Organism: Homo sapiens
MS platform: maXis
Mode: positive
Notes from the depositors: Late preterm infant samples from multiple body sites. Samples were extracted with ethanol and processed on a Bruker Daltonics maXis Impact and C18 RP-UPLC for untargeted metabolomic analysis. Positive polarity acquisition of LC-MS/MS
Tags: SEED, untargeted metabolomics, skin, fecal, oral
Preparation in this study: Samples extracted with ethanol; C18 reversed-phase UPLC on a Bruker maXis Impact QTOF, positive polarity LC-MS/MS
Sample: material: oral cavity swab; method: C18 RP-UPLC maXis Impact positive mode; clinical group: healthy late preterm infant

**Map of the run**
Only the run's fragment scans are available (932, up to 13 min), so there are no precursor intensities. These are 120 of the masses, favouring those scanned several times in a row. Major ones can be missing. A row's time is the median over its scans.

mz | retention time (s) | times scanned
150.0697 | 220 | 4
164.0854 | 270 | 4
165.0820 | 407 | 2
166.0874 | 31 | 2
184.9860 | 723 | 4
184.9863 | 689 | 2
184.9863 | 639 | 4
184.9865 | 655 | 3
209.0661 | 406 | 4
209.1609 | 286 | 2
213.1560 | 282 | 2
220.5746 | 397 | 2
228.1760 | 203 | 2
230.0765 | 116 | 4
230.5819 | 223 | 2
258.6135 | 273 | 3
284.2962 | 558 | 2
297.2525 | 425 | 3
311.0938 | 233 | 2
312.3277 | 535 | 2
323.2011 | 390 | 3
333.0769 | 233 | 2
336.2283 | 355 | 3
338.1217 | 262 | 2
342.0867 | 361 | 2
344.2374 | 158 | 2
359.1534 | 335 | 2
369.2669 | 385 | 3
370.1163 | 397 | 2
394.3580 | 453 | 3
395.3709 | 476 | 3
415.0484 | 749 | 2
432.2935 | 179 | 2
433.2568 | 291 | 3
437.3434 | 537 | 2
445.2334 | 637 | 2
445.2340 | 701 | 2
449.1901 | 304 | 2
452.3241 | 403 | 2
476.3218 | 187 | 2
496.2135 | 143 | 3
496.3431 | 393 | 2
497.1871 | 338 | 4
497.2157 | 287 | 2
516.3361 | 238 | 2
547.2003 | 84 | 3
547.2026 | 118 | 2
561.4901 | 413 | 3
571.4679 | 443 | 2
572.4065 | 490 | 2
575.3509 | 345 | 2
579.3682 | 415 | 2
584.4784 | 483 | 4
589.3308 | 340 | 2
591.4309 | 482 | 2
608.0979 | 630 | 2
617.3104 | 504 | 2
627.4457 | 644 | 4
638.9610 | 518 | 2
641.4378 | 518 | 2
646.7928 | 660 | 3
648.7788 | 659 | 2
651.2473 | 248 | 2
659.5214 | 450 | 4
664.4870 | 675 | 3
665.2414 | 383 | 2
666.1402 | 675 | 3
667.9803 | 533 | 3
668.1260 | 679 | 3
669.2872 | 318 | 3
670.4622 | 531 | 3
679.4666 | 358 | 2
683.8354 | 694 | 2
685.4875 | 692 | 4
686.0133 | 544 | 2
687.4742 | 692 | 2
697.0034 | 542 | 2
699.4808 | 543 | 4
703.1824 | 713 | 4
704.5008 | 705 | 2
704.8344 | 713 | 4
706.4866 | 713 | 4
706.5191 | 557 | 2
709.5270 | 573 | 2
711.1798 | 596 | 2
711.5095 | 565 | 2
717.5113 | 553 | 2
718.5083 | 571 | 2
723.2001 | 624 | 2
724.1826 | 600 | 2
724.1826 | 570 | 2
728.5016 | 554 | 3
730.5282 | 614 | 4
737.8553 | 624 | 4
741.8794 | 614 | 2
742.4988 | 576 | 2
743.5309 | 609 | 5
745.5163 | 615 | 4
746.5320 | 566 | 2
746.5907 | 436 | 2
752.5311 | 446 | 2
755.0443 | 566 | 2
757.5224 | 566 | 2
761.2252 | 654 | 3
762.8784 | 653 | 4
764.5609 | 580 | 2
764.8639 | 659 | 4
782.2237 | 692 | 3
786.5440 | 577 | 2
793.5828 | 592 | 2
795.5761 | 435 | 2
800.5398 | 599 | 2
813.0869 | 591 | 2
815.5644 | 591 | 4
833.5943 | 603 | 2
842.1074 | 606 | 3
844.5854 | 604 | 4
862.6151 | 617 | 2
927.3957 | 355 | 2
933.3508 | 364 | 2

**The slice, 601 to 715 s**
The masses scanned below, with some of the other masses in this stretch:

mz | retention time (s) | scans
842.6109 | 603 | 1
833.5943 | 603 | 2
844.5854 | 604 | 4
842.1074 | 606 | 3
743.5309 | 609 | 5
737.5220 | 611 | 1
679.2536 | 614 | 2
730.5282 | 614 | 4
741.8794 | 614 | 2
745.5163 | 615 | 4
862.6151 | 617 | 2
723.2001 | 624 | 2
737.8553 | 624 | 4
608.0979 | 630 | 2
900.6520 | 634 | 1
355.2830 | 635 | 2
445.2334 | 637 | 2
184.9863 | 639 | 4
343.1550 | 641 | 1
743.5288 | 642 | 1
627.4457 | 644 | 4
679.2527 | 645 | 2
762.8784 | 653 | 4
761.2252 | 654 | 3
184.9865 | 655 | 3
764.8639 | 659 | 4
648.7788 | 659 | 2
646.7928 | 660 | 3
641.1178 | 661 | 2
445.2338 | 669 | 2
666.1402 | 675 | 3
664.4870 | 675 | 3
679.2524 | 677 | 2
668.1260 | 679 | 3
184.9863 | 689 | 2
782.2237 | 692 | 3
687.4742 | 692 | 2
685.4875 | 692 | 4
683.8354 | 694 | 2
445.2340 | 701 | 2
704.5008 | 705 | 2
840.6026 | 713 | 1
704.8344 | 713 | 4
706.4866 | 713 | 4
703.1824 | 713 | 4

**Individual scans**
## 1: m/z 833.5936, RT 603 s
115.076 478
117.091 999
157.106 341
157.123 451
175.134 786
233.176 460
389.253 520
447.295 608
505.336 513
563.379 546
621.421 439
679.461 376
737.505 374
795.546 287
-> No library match. No confident formula.

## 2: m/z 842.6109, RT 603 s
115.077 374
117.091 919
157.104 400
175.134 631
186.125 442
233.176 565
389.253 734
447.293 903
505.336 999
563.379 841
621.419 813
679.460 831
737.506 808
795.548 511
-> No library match. No confident formula.

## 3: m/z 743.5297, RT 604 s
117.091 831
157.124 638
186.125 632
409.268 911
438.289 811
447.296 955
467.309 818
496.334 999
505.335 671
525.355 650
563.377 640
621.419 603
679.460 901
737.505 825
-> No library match. No confident formula. Low-mass fragments fit 157.124 C9H17O2+.

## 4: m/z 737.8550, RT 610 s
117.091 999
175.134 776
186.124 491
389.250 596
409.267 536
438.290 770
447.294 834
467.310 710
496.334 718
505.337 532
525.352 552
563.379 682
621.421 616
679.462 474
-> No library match. No confident formula.

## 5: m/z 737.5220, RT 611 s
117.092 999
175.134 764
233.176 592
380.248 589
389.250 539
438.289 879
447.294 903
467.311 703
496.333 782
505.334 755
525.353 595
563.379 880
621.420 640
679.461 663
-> Tentatively the lipid SM 36:6;O3 (C41H73N2O7P, [M+H]+). A better scan would help confirm this.
Peaks: 117.092 = C6H13O2+; 175.134 = C9H19O3+; 447.294 = C22H44N2O5P+; 505.334 = C26H50O7P+; 563.379 = C28H56N2O7P+; 621.420 = C38H58N2O3P+

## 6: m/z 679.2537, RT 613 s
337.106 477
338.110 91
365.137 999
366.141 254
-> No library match. Ranked ion formulas (unconfirmed): C40H39O10+, score 0.17.

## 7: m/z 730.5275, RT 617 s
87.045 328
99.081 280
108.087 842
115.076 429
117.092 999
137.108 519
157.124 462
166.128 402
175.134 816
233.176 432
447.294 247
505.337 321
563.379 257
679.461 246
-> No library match. No confident formula. Low-mass fragments fit 137.108 C8H13N2+, 87.045 C4H7O2+.

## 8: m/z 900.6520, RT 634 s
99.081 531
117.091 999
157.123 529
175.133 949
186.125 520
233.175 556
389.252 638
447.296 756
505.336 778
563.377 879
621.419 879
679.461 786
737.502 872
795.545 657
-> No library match. No confident formula.

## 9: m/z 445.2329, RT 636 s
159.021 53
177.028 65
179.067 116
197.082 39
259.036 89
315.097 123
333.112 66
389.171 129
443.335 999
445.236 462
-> Ion formula probably C20H39NaO7P+. Much of the strong signal is not assigned to this ion.

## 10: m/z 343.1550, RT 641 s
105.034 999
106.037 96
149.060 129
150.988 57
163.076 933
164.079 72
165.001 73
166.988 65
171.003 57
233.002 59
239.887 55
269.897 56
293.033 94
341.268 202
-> [M+H]+ of C20H22O5; best candidate, uncertain: Di(propylene glycol) dibenzoate, CC(COCC(C)OC(=O)c1ccccc1)OC(=O)c1ccccc1. Class: Benzene and substituted derivatives. A better scan would help confirm this.
Possible structures for C20H22O5 [M+H]+ (probability): Di(propylene glycol) dibenzoate, CC(COCC(C)OC(=O)c1ccccc1)OC(=O)c1ccccc1, p=0.54; 2-(2-benzoyloxypropoxy)propyl benzoate, CC(COC(=O)c1ccccc1)OCC(C)OC(=O)c1ccccc1, p=0.12; 3-(3-benzoyloxypropoxy)propyl benzoate, O=C(OCCCOCCCOC(=O)c1ccccc1)c1ccccc1, p=0.09; 2-(1-benzoyloxypropan-2-yloxy)propyl benzoate, CC(COC(=O)c1ccccc1)OC(C)COC(=O)c1ccccc1, p=0.05; not listed, p=0.20
Peaks: 105.034 = C7H5O+; 149.060 = C9H9O2+; 163.076 = C10H11O2+

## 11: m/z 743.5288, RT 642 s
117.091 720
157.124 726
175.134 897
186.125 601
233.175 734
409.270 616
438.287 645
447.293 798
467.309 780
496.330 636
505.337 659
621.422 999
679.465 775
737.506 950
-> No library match. No confident formula.

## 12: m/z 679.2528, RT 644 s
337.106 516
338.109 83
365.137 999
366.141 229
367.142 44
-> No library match. Ranked ion formulas (unconfirmed): C40H39O10+, score 0.16.

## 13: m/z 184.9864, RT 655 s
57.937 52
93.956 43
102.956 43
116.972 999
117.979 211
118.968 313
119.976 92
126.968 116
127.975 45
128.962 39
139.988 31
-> Likely inorganic or metal-containing ion.

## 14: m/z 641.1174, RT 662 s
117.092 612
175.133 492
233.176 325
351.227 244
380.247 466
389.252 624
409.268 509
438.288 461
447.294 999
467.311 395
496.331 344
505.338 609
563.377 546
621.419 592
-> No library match. No confident formula.

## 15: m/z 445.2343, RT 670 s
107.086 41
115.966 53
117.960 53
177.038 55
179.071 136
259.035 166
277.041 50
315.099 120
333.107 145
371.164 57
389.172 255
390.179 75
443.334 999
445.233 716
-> Ion formula probably C20H39NaO7P+.

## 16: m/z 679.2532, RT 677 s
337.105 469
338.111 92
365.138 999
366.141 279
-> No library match. Ranked ion formulas (unconfirmed): C33H44O13P+, score 0.22; C33H43O15+, score 0.10.

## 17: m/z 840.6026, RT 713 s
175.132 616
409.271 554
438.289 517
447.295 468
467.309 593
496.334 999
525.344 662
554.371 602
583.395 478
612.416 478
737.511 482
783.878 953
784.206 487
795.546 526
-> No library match. No confident formula. Precursor loses C2H7N to 795.546.

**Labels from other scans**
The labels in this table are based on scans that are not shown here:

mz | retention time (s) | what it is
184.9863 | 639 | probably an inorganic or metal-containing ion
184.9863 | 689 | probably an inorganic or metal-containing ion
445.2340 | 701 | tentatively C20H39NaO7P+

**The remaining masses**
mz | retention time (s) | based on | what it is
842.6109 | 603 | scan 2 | no label
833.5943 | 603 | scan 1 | no label
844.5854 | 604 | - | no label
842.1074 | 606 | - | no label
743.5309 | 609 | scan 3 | no label
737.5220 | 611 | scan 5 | tentatively SM 36:6;O3, C41H73N2O7P [M+H]+
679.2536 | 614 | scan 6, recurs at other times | no label (perhaps background, or a peak's tail)
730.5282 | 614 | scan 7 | no label
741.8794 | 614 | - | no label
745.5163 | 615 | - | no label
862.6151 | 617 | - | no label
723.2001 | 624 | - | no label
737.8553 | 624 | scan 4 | no label
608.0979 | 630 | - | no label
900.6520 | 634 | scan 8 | no label
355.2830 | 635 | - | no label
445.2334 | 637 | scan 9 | tentatively C20H39NaO7P+ (the spectrum may be mixed)
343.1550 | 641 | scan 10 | tentatively Di(propylene glycol) dibenzoate, C20H22O5 [M+H]+, usually a lab contaminant
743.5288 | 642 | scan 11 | no label
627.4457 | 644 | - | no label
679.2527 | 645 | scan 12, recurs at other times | no label (perhaps background, or a peak's tail)
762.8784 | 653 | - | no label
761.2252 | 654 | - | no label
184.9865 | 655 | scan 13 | probably an inorganic or metal-containing ion
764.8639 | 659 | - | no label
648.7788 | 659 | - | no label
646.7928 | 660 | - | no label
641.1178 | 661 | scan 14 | no label
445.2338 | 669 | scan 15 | tentatively C20H39NaO7P+
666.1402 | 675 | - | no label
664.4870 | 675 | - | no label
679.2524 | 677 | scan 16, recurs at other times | no label (perhaps background, or a peak's tail)
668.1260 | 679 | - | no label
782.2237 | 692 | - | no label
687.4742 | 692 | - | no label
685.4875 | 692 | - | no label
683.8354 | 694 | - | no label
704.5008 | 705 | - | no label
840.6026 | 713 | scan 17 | no label
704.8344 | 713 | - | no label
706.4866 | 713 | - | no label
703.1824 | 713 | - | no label